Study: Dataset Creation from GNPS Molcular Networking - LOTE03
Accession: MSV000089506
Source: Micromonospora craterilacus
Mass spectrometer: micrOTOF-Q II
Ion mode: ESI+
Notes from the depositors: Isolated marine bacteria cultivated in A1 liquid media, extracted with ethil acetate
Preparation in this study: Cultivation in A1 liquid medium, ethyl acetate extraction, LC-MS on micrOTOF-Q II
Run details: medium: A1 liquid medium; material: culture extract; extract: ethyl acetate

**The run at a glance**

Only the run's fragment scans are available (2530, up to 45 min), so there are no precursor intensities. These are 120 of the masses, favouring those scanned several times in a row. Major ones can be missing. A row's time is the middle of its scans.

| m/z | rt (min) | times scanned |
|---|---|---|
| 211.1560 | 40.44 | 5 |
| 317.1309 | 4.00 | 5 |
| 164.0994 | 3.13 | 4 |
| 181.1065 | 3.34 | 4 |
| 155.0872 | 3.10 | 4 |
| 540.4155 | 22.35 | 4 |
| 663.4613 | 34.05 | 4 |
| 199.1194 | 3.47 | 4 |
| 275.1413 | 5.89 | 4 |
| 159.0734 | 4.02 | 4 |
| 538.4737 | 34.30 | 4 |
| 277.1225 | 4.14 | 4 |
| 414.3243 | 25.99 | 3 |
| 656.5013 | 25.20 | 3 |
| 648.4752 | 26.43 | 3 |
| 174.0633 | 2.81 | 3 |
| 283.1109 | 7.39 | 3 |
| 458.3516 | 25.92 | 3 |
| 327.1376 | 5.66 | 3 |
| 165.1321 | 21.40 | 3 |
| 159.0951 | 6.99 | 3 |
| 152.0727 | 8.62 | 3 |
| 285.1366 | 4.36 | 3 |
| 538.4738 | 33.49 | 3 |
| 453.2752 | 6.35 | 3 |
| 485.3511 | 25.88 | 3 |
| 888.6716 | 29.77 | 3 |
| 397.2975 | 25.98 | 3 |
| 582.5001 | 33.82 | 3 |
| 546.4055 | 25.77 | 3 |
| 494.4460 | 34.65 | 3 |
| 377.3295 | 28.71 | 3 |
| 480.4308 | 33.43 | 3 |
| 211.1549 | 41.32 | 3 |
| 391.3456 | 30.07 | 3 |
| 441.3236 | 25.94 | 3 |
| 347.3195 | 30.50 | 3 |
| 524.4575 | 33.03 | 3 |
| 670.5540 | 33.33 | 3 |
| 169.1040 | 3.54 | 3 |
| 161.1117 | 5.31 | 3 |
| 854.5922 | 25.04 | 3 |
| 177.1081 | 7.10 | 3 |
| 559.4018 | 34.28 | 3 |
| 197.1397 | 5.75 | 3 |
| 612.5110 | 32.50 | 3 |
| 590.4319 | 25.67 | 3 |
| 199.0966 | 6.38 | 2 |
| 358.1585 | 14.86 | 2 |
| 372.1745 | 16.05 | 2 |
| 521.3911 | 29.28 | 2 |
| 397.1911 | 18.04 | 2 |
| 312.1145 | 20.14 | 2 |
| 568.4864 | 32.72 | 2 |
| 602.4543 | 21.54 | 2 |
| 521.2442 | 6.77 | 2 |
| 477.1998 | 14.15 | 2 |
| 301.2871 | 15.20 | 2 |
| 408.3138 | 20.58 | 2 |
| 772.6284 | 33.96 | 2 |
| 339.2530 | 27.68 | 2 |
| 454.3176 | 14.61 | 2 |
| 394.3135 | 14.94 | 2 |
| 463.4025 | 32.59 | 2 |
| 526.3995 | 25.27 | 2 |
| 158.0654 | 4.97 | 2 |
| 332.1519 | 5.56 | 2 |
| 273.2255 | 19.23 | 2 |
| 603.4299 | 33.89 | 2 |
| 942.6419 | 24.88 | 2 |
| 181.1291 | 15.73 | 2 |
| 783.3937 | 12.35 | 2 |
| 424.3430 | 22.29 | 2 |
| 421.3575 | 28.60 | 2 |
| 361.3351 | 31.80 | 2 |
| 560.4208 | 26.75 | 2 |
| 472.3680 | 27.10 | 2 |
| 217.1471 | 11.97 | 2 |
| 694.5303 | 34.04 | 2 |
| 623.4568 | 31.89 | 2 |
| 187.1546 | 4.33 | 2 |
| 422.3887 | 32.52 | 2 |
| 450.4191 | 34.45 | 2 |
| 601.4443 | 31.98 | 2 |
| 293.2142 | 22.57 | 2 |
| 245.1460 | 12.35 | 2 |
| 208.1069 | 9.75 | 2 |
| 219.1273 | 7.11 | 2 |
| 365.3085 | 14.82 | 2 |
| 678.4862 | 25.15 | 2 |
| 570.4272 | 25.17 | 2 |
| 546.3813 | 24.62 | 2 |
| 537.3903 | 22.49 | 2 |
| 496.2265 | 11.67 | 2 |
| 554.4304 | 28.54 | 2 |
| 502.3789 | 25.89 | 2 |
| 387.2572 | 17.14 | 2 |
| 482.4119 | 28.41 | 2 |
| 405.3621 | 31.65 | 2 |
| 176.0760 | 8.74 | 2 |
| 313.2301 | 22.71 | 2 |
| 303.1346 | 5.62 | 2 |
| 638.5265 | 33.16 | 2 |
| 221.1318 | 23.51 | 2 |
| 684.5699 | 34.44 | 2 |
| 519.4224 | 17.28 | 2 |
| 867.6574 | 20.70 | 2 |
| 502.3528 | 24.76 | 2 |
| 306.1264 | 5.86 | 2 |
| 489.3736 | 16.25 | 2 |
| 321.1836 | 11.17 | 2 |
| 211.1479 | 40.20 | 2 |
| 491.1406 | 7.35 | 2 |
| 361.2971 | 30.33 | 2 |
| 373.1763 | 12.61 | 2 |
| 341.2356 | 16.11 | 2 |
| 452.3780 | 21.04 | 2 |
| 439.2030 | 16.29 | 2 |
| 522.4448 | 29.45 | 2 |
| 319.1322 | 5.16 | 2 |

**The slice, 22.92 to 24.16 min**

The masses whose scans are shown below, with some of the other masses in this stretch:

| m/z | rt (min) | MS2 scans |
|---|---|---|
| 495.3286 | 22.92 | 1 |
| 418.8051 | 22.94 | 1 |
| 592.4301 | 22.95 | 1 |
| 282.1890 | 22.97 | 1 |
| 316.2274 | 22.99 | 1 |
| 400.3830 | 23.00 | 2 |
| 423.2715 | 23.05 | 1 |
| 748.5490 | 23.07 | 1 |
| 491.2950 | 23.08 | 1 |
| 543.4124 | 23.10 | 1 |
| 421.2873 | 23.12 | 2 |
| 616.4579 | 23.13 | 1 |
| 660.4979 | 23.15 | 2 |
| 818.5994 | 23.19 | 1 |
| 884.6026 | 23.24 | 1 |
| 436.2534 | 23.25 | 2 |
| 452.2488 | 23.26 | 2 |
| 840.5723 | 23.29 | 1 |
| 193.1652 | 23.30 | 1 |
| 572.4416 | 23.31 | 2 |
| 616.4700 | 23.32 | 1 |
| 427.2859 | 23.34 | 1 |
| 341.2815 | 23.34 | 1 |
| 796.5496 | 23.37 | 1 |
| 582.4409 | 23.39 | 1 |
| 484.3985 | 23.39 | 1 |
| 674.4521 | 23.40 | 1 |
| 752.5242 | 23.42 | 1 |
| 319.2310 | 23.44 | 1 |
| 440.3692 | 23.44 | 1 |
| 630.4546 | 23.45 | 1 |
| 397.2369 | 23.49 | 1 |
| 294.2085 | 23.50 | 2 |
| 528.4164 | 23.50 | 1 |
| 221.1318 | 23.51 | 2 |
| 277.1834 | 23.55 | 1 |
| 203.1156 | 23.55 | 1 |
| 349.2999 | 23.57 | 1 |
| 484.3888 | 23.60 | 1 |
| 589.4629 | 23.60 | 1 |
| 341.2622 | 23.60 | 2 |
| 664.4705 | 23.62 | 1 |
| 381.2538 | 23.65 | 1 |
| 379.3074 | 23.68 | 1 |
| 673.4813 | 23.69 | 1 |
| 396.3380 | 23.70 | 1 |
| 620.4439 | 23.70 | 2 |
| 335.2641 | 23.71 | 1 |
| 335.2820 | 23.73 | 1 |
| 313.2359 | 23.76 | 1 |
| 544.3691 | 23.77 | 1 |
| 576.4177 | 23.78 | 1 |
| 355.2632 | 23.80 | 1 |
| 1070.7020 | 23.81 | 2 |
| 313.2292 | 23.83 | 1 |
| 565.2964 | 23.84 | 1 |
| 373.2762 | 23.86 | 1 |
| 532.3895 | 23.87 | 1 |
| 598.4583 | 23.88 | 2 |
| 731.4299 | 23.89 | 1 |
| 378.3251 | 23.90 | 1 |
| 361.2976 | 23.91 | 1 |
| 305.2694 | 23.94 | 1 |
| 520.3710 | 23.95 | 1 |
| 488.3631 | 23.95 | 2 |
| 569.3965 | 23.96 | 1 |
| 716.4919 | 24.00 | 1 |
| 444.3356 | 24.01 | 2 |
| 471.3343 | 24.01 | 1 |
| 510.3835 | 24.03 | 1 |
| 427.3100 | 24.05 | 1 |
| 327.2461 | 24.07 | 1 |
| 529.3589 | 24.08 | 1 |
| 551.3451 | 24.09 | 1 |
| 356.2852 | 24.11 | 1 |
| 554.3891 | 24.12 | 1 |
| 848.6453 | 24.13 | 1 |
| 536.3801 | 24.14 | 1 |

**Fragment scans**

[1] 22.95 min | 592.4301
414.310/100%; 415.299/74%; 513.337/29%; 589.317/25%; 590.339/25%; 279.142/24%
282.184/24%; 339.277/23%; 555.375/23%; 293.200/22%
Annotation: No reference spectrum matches. Formula candidates: C33H58N3O6+, score 0.10.

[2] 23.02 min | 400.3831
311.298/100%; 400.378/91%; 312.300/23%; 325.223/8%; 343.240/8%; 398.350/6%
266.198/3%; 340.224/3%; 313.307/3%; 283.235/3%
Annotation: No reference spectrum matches. Formula candidates: C24H50NO3+, score 0.31.

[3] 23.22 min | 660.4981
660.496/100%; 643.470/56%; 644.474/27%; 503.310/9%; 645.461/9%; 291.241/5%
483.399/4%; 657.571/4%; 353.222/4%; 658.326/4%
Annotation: [M+NH4]+ of C32H66O12; a weak lead is CCCCCCCCCCOCCOCCOCCOCCOCCOCCOCCOCCOCCOCCOCCO or something close to it. Estimated probability 0.54. Likely class: Organooxygen compounds.
Fragment ions: m/z 503.310 C22H47O12+ | m/z 643.470 C32H67O12+ (loss of NH3) | m/z 660.496 precursor

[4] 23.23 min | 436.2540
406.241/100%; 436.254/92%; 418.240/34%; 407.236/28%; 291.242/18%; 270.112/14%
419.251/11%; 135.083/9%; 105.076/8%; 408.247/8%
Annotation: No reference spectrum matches. Formula: undetermined. Neutral losses: H2O to 418.240, CH2O to 406.241.

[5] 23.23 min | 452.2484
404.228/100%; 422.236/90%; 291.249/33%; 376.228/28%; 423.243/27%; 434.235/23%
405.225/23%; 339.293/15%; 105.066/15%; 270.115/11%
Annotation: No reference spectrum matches. Formula: undetermined. Neutral losses: H2O to 434.235, CH2O to 422.236.

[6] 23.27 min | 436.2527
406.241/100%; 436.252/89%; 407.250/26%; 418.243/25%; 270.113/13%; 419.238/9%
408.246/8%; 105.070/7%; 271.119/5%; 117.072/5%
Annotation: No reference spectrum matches. Formula: undetermined. Neutral losses: H2O to 418.243, CH2O to 406.241.

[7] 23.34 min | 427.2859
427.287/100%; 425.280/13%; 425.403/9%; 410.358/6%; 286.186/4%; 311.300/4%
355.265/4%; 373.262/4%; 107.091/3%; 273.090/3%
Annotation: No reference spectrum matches. Formula: undetermined.

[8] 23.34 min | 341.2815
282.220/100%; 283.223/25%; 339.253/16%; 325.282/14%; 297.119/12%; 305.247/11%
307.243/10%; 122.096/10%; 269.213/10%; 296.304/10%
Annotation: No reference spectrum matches. Formula candidates: C19H37N2O3+, score 0.09.

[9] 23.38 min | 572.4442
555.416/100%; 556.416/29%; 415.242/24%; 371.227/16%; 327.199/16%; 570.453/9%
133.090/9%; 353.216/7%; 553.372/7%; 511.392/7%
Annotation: Likely formula C28H58O10 ([M+NH4]+, ion C28H62NO10+). Estimated probability 0.76. Likely class: Organooxygen compounds. A better scan would help confirm this.
Fragment ions: m/z 327.199 C14H31O8+ | m/z 371.227 C16H35O9+ | m/z 555.416 C28H59O10+ (loss of NH3)
Ranked candidates for C28H58O10 [M+NH4]+: 0.40 CCCCCCCCCCOCCOCCOCCOCCOCCOCCOCCOCCOCCO | 0.03 CC(C)CCCCCCCOCCOCCOCCOCCOCCOCCOCCOCCOCCO | 0.57 other

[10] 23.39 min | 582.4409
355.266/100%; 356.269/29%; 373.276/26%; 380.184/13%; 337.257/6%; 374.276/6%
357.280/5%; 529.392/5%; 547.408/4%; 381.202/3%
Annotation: Best ion formula, uncertain: C33H60NO7+. A better scan would help confirm this.

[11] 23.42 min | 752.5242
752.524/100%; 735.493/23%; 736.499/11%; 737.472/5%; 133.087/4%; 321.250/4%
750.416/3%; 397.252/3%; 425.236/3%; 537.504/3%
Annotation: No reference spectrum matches. Formula candidates: C42H75NO8P+, score 0.28. Neutral losses: NH3 to 735.493.

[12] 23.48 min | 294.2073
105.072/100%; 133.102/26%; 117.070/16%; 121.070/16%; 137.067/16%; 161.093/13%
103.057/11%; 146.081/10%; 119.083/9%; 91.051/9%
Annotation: Composition C17H28NO3+; not identified further. Estimated probability 0.99.
Fragment ions: m/z 105.072 C8H9+ | m/z 117.070 C9H9+ | m/z 133.102 C10H13+

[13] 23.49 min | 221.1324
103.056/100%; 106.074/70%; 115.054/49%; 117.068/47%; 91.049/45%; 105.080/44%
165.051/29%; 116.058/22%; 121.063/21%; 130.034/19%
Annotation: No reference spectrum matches. Formula candidates: C9H21N2O2S+, score 0.16.

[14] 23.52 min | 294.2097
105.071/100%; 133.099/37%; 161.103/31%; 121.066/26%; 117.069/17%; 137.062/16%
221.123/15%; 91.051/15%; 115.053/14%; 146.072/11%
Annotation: Composition C17H28NO3+; not identified further. Estimated probability 0.99.
Fragment ions: m/z 105.071 C8H9+ | m/z 115.053 C9H7+ | m/z 117.069 C9H9+ | m/z 121.066 C8H9O+ | m/z 137.062 C8H9O2+

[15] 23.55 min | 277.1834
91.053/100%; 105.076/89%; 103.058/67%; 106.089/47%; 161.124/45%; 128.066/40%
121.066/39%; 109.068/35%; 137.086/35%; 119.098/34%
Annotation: Best ion formula, uncertain: C17H25O3+. This ion alone may not settle the call. Some main peaks are unassigned, so the spectrum may be mixed.

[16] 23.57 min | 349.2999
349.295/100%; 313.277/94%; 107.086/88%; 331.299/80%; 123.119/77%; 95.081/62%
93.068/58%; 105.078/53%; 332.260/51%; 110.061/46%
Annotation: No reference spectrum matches. Formula: undetermined. Neutral losses: 2 H2O to 313.277.

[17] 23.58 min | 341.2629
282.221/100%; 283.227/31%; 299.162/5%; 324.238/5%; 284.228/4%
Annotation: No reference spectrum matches. Formula candidates: C22H33N2O+, score 0.52. If right, neutral C22H32N2O, [M+H]+.

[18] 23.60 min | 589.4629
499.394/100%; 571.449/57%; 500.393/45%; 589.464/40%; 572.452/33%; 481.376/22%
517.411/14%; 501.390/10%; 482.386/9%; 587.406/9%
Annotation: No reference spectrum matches. Formula candidates: C35H61N2O5+, score 0.55. If right, neutral C35H60N2O5, [M+H]+. Under C35H61N2O5+: fragment formulas: 571.449 C35H59N2O4+, 517.411 C35H53N2O+, 500.393 C35H50NO+, 499.394 C31H51N2O3+, 482.386 C28H52NO5+. Neutral losses: H2O to 571.449.

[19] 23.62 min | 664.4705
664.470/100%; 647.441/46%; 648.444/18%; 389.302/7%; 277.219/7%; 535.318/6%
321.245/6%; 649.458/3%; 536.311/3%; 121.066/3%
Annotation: Likely formula C34H62O11 ([M+NH4]+, ion C34H66NO11+). Estimated probability 0.94.
Fragment ions: m/z 121.066 C8H9O+ | m/z 277.219 C18H29O2+ | m/z 321.245 C20H33O3+ | m/z 535.318 C26H47O11+ | m/z 536.311 C25H46NO11+ | m/z 647.441 C34H63O11+ (loss of NH3) | m/z 664.470 precursor
Ranked candidates for C34H62O11 [M+NH4]+: 0.48 Oxtoxynol-10, CC(C)(C)CC(C)(C)c1ccc(OCCOCCOCCOCCOCCOCCOCCOCCOCCOCCO)cc1 | 0.07 CCCCCC(C)(C)c1ccc(OCCOCCOCCOCCOCCOCCOCCOCCOCCOCCO)cc1 | 0.04 CCCCCCCCc1ccc(OCCOCCOCCOCCOCCOCCOCCOCCOCCOCCO)cc1 | 0.04 CCCCCCCCc1ccccc1OCCOCCOCCOCCOCCOCCOCCOCCOCCOCCO | 0.37 other

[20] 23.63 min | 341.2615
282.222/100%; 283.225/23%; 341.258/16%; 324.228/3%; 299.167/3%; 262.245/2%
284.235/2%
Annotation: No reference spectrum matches. Formula candidates: C22H33N2O+, score 0.18.

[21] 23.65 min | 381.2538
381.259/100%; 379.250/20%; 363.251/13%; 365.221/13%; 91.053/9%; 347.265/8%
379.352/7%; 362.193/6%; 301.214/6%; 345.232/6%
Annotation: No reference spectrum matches. Formula: undetermined. Neutral losses: H2S to 347.265, 2 H2O to 345.232.

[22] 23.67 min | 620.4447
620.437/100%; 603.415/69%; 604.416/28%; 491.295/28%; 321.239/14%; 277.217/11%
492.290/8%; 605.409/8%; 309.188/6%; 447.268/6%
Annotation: Likely formula C32H58O10 ([M+NH4]+, ion C32H62NO10+). A better scan would help confirm this. Estimated probability 0.78.
Fragment ions: m/z 277.217 C18H29O2+ | m/z 321.239 C20H33O3+ | m/z 603.415 C32H59O10+ (loss of NH3) | m/z 620.437 precursor
Ranked candidates for C32H58O10 [M+NH4]+: 0.37 Igepal CA, CC(C)(C)CC(C)(C)c1ccc(OCCOCCOCCOCCOCCOCCOCCOCCOCCO)cc1 | 0.63 other

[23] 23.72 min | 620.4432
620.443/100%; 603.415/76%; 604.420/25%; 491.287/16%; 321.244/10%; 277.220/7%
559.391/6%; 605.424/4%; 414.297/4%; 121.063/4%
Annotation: Tentatively Igepal CA, CC(C)(C)CC(C)(C)c1ccc(OCCOCCOCCOCCOCCOCCOCCOCCOCCO)cc1 (C32H58O10, [M+NH4]+). Estimated probability 0.51.
Fragment ions: m/z 121.063 C8H9O+ | m/z 277.220 C18H29O2+ | m/z 321.244 C20H33O3+ | m/z 491.287 C24H43O10+ | m/z 559.391 C30H55O9+ (loss of C2H7NO) | m/z 603.415 C32H59O10+ (loss of NH3) | m/z 620.443 precursor
Ranked candidates for C32H58O10 [M+NH4]+: 0.51 Igepal CA, CC(C)(C)CC(C)(C)c1ccc(OCCOCCOCCOCCOCCOCCOCCOCCOCCO)cc1 | 0.49 other

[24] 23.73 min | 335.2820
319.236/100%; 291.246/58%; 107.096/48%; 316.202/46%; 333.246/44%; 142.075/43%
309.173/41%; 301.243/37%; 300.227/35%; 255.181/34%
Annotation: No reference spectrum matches. Formula: undetermined.

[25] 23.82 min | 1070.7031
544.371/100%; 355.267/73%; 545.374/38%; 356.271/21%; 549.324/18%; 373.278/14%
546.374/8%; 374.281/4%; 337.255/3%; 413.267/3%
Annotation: Best ion formula, uncertain: C64H96NO12+. This ion alone may not settle the call. Some main peaks are unassigned, so the spectrum may be mixed.

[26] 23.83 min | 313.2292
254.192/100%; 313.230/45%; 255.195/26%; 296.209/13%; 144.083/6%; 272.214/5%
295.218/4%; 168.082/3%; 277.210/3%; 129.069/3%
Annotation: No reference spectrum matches. Formula candidates: C20H29N2O+, score 0.86. If right, neutral C20H28N2O, [M+H]+. Under C20H29N2O+: peaks explained: 254.192 C18H24N+, 144.083 C10H10N+.

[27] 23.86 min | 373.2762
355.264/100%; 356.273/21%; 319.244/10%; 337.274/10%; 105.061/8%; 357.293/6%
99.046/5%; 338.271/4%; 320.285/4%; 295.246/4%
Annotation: Likely formula C24H36O3 ([M+H]+, ion C24H37O3+). Estimated probability 0.81. Likely class: Steroids and steroid derivatives.
Fragment ions: m/z 319.244 C24H31+ (loss of 3 H2O) | m/z 355.264 C24H35O2+ (loss of H2O)

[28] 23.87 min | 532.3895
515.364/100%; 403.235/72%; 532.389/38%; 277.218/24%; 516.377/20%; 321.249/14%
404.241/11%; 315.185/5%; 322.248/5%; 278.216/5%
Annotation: Tentatively CC(C)(C)CC(C)(C)c1ccc(OCCOCCOCCOCCOCCOCCOCCO)cc1 (C28H50O8, [M+NH4]+). Estimated probability 0.60. Likely class: Benzene and substituted derivatives.
Fragment ions: m/z 277.218 C18H29O2+ | m/z 403.235 C20H35O8+ | m/z 515.364 C28H51O8+ (loss of NH3) | m/z 532.389 precursor
Ranked candidates for C28H50O8 [M+NH4]+: 0.60 CC(C)(C)CC(C)(C)c1ccc(OCCOCCOCCOCCOCCOCCOCCO)cc1 | 0.03 CCCCCC(C)(C)c1ccc(OCCOCCOCCOCCOCCOCCOCCO)cc1 | 0.37 other

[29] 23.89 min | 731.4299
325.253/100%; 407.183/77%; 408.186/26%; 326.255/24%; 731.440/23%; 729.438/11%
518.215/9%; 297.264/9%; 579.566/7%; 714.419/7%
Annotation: Best ion formula, uncertain: C38H59N4O10+. A better scan would help confirm this. Estimated probability 0.64.
Fragment ions: m/z 297.264 C16H33N4O+ | m/z 518.215 C25H32N3O9+
Ranked candidates for C38H58N4O10 [M+H]+: 0.11 Lipoamicoumacin D, CCC(C)CCCCCCCCC(=O)NC(CCC(N)=O)C(=O)NC1CC(=O)OC1C(O)C(=O)NC(CC(C)C)C1Cc2cccc(O)c2C(=O)O1 | 0.89 other

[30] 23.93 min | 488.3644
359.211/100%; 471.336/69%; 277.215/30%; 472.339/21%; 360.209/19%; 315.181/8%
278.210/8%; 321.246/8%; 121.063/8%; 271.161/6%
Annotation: Composition C26H50NO7+; not identified further. A better scan would help confirm this. Some main peaks are unassigned, so the spectrum may be mixed.

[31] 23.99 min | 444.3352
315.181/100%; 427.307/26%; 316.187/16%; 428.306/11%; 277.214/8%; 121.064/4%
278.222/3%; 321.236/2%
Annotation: [M+NH4]+ of C24H42O6, probably CC(C)(C)CC(C)(C)c1ccc(OCCOCCOCCOCCOCCO)cc1. Estimated probability 0.73.
Fragment ions: m/z 121.064 C8H9O+ | m/z 315.181 C16H27O6+ | m/z 427.307 C24H43O6+ (loss of NH3) | m/z 428.306 C23H42NO6+ (loss of CH4)
Ranked candidates for C24H42O6 [M+NH4]+: 0.73 CC(C)(C)CC(C)(C)c1ccc(OCCOCCOCCOCCOCCO)cc1 | 0.27 other

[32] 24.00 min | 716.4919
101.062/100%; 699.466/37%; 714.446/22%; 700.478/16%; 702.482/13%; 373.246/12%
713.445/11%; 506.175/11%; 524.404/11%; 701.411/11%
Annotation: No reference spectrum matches. Formula candidates: C45H66NO6+, score 0.18; C37H70N3O8S+, score 0.10. Neutral losses: NH3 to 699.466. By mass alone: 101.062 C5H9O2+.

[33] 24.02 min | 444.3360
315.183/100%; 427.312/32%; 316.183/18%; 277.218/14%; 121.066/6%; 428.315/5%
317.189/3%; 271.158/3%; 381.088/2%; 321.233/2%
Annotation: [M+NH4]+ of C24H42O6, probably CC(C)(C)CC(C)(C)c1ccc(OCCOCCOCCOCCOCCO)cc1. Estimated probability 0.73.
Fragment ions: m/z 121.066 C8H9O+ | m/z 315.183 C16H27O6+
Ranked candidates for C24H42O6 [M+NH4]+: 0.73 CC(C)(C)CC(C)(C)c1ccc(OCCOCCOCCOCCOCCO)cc1 | 0.27 other

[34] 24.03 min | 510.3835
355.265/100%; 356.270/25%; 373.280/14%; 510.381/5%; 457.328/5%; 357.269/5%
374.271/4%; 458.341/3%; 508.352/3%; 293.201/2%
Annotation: Likely formula C29H48O6 ([M+NH4]+, ion C29H52NO6+). Some main peaks are unassigned, so the spectrum may be mixed.

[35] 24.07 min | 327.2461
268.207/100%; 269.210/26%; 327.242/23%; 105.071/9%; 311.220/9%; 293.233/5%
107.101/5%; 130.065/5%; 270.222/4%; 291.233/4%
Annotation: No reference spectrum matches. Formula candidates: C21H31N2O+, score 0.12.

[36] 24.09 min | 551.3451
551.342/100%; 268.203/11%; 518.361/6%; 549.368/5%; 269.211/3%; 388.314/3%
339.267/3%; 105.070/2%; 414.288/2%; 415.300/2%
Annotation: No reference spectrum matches. Formula: undetermined.

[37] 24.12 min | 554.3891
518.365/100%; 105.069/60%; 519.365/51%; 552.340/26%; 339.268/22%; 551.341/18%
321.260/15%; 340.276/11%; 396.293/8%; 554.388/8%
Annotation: Composition C34H52NO5+; not identified further. Estimated probability 0.96. Likely class: Steroids and steroid derivatives.
Fragment ions: m/z 105.069 C8H9+ | m/z 321.260 C24H33+ | m/z 339.268 C24H35O+ | m/z 396.293 C26H38NO2+ | m/z 518.365 C34H48NO3+ (loss of 2 H2O) | m/z 554.388 precursor
Ranked candidates for C34H51NO5 [M+H]+: 0.06 CC(CCC(=O)NCC(=O)OCCc1ccccc1)C1CCC2C3C(O)CC4CC(O)CCC4(C)C3CCC12C (in silico) | 0.04 CC(CCC(=O)NCC(=O)OCCc1ccccc1)C1CCC2C3CCC4CC(O)CCC4(C)C3CC(O)C12C (in silico) | 0.90 other

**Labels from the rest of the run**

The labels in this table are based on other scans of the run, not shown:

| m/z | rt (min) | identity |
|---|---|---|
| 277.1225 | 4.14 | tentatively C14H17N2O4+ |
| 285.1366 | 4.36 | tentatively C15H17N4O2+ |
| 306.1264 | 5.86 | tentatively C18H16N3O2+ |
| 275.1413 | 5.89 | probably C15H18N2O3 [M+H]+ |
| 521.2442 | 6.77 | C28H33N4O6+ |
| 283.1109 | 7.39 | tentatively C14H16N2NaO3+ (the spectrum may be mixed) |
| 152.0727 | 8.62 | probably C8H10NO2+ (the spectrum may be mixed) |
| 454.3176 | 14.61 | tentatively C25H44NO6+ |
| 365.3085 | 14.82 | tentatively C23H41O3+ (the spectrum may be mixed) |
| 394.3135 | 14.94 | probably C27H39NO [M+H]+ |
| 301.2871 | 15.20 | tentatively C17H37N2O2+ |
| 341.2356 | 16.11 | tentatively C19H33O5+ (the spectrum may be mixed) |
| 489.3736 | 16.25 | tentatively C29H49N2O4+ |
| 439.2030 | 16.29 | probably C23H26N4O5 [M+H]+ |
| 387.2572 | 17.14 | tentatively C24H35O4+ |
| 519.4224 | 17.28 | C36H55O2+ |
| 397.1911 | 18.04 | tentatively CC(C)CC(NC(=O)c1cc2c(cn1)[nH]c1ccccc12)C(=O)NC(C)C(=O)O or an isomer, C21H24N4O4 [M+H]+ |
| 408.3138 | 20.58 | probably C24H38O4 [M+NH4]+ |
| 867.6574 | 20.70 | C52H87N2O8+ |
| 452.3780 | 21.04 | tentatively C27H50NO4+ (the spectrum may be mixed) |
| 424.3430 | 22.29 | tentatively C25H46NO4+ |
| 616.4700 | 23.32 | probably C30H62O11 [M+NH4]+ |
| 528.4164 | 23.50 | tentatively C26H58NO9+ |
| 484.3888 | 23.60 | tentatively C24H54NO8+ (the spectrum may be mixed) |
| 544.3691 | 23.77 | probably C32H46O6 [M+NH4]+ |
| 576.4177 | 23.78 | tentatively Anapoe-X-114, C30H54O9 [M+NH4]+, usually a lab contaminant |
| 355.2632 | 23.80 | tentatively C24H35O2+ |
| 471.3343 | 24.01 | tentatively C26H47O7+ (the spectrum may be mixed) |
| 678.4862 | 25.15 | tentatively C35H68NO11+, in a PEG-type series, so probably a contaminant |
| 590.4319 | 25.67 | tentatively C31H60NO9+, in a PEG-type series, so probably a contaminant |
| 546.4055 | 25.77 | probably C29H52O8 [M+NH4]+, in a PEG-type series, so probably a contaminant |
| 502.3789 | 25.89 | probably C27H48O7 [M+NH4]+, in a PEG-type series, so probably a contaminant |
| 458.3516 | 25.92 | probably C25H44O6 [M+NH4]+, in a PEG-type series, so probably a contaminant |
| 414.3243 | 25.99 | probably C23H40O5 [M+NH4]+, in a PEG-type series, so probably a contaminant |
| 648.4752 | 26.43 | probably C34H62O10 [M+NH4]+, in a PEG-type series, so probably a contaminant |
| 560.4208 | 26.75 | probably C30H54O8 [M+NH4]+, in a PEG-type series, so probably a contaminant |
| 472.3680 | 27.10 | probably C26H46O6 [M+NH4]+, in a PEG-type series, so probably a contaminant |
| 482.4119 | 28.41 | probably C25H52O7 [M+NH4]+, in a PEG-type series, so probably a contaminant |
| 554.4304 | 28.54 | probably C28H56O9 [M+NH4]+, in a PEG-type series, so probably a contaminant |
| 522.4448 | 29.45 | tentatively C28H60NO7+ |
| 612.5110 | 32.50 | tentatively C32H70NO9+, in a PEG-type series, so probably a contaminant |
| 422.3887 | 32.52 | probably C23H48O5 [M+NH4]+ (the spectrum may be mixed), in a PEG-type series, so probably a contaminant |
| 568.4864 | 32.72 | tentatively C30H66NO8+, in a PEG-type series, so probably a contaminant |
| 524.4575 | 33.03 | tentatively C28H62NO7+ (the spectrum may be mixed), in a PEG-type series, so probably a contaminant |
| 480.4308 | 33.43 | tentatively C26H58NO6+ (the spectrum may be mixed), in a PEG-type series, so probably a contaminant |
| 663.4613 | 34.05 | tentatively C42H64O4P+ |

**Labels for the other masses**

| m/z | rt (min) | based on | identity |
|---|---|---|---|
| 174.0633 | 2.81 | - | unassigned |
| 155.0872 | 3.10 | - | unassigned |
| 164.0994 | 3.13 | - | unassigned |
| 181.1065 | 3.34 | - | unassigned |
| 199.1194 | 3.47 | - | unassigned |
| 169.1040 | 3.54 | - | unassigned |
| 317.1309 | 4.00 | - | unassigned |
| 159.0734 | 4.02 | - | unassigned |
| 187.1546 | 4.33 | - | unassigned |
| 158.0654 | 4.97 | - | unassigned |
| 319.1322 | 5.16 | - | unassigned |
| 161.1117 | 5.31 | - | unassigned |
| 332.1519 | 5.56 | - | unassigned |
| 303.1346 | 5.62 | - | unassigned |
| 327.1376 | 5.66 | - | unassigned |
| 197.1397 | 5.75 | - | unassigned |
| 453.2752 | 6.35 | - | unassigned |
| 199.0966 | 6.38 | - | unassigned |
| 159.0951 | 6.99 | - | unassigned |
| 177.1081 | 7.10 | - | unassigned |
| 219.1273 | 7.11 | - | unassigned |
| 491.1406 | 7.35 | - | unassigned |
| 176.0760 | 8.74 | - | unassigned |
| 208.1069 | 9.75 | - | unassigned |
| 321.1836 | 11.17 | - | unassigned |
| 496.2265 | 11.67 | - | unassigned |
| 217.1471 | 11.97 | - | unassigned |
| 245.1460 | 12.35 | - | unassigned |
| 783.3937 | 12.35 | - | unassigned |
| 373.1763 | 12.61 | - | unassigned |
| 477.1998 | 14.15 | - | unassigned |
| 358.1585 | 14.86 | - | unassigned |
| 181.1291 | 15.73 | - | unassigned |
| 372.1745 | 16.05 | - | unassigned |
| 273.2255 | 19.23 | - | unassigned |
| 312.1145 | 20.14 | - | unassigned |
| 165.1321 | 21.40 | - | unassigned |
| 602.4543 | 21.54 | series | likely a PEG-type polymer or detergent, one of a series 44.026 Da apart in neutral mass |
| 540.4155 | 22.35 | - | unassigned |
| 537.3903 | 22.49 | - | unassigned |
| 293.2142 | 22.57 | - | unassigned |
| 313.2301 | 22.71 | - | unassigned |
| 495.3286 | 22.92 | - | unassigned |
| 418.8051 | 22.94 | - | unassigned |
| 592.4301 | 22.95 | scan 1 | unassigned |
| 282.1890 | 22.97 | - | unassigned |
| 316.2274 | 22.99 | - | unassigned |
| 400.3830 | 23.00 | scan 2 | unassigned |
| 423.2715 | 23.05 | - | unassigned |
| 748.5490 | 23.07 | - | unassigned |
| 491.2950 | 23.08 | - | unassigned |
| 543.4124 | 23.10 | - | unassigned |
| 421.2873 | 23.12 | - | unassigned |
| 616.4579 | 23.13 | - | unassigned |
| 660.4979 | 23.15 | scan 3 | tentatively CCCCCCCCCCOCCOCCOCCOCCOCCOCCOCCOCCOCCOCCOCCO or an isomer, C32H66O12 [M+NH4]+, usually a lab contaminant |
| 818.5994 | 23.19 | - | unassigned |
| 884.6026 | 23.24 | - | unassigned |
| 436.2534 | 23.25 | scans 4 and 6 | unassigned |
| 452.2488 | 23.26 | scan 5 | unassigned |
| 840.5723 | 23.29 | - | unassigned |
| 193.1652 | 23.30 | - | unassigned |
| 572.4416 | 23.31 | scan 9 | probably C28H58O10 [M+NH4]+ |
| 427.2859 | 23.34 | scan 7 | unassigned |
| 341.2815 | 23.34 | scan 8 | unassigned |
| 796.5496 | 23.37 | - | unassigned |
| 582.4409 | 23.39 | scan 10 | tentatively C33H60NO7+ |
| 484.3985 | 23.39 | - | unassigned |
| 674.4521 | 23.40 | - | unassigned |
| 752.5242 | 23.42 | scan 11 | unassigned |
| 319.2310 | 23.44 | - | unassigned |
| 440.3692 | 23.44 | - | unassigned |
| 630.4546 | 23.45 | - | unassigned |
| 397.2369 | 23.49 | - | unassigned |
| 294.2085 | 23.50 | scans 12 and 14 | C17H28NO3+ |
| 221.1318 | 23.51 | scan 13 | unassigned |
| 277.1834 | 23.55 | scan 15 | tentatively C17H25O3+ (the spectrum may be mixed) |
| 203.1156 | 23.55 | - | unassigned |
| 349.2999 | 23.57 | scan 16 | unassigned |
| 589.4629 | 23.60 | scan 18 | unassigned |
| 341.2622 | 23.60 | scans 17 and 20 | unassigned |
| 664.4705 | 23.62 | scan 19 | probably C34H62O11 [M+NH4]+ |
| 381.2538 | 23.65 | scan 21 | unassigned |
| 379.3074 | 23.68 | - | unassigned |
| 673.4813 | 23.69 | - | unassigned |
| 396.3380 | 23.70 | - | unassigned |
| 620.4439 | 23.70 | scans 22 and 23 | tentatively Igepal CA, C32H58O10 [M+NH4]+, usually a lab contaminant |
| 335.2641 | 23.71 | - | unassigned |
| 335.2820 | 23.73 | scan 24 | unassigned |
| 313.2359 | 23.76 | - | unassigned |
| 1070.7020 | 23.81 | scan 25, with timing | probably [2M+NH4]+ of the molecule that gives 544.3691 (C32H46O6) |
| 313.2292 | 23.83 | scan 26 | unassigned |
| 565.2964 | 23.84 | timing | probably [M+K]+ of the molecule that gives 544.3691 (C32H46O6) |
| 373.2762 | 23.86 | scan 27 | probably C24H36O3 [M+H]+ |
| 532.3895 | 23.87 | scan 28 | tentatively CC(C)(C)CC(C)(C)c1ccc(OCCOCCOCCOCCOCCOCCOCCO)cc1, C28H50O8 [M+NH4]+, usually a lab contaminant |
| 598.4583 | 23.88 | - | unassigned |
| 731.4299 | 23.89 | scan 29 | tentatively C38H59N4O10+ |
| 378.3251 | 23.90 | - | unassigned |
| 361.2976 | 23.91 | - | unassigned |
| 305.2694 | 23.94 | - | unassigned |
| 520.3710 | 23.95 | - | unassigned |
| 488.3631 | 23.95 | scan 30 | probably C26H50NO7+ (the spectrum may be mixed) |
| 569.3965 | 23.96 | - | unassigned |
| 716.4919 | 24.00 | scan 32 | unassigned |
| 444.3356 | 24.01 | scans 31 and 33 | likely CC(C)(C)CC(C)(C)c1ccc(OCCOCCOCCOCCOCCO)cc1, C24H42O6 [M+NH4]+, usually a lab contaminant |
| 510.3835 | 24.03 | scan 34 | probably C29H48O6 [M+NH4]+ (the spectrum may be mixed) |
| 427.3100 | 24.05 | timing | probably [M+H]+ of the molecule that gives 444.3356 (likely CC(C)(C)CC(C)(C)c1ccc(OCCOCCOCCOCCOCCO)cc1), usually a lab contaminant |
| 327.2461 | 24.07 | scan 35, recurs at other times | unassigned (perhaps background, or a peak's tail) |
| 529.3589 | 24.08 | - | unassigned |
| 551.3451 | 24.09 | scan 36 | unassigned |
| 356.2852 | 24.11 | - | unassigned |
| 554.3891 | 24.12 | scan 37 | C34H52NO5+ |
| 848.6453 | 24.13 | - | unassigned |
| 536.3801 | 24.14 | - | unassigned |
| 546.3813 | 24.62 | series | likely a PEG-type polymer or detergent, one of a series 44.026 Da apart in neutral mass |
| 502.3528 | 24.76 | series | likely a PEG-type polymer or detergent, one of a series 44.026 Da apart in neutral mass |
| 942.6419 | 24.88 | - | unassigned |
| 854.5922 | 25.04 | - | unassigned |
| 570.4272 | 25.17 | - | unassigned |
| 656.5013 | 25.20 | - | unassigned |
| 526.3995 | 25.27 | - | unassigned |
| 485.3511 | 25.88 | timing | probably [M+H]+ of the molecule that gives 502.3789 (C27H48O7), in a PEG-type series, so probably a contaminant |
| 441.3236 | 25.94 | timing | probably [M+H]+ of the molecule that gives 458.3516 (C25H44O6), in a PEG-type series, so probably a contaminant |
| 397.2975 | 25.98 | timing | probably [M+H]+ of the molecule that gives 414.3243 (C23H40O5), in a PEG-type series, so probably a contaminant |
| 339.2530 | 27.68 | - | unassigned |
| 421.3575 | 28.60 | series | likely a PEG-type polymer or detergent, one of a series 44.026 Da apart in neutral mass |
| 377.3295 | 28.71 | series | likely a PEG-type polymer or detergent, one of a series 44.026 Da apart in neutral mass |
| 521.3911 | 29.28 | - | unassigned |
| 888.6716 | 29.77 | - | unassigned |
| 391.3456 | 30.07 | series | likely a PEG-type polymer or detergent, one of a series 44.026 Da apart in neutral mass |
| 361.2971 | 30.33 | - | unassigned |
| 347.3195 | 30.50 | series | likely a PEG-type polymer or detergent, one of a series 44.026 Da apart in neutral mass |
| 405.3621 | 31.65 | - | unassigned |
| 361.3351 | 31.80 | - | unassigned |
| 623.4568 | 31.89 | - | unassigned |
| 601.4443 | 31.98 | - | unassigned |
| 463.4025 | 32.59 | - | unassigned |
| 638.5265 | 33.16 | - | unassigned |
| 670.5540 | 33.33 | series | likely a PEG-type polymer or detergent, one of a series 44.026 Da apart in neutral mass |
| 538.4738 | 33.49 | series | likely a PEG-type polymer or detergent, one of a series 44.026 Da apart in neutral mass |
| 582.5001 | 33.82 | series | likely a PEG-type polymer or detergent, one of a series 44.026 Da apart in neutral mass |
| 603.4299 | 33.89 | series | likely a PEG-type polymer or detergent, one of a series 44.026 Da apart in neutral mass |
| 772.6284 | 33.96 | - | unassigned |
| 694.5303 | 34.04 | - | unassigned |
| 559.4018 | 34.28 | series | likely a PEG-type polymer or detergent, one of a series 44.026 Da apart in neutral mass |
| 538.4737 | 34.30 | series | likely a PEG-type polymer or detergent, one of a series 44.026 Da apart in neutral mass |
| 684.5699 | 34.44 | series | likely a PEG-type polymer or detergent, one of a series 44.026 Da apart in neutral mass |
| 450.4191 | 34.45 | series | likely a PEG-type polymer or detergent, one of a series 44.026 Da apart in neutral mass |
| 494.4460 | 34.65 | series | likely a PEG-type polymer or detergent, one of a series 44.026 Da apart in neutral mass |
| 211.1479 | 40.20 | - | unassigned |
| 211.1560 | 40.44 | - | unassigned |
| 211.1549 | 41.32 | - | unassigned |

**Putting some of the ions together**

- At 23.77 min, 3 masses probably come from one molecule, C32H46O6: 544.3691 [M+NH4]+, 565.2964 [M+K]+ and 1070.7020 [2M+NH4]+.
- At 24.01 min, 2 masses probably come from one molecule, likely CC(C)(C)CC(C)(C)c1ccc(OCCOCCOCCOCCOCCO)cc1 (C24H42O6), usually a lab contaminant: 444.3356 [M+NH4]+ and 427.3100 [M+H]+.
- At 25.89 min, 2 masses probably come from one molecule, C27H48O7, in a PEG-type series, so probably a contaminant: 502.3789 [M+NH4]+ and 485.3511 [M+H]+.
- At 25.92 min, 2 masses probably come from one molecule, C25H44O6, in a PEG-type series, so probably a contaminant: 458.3516 [M+NH4]+ and 441.3236 [M+H]+.
- At 25.99 min, 2 masses probably come from one molecule, C23H40O5, in a PEG-type series, so probably a contaminant: 414.3243 [M+NH4]+ and 397.2975 [M+H]+.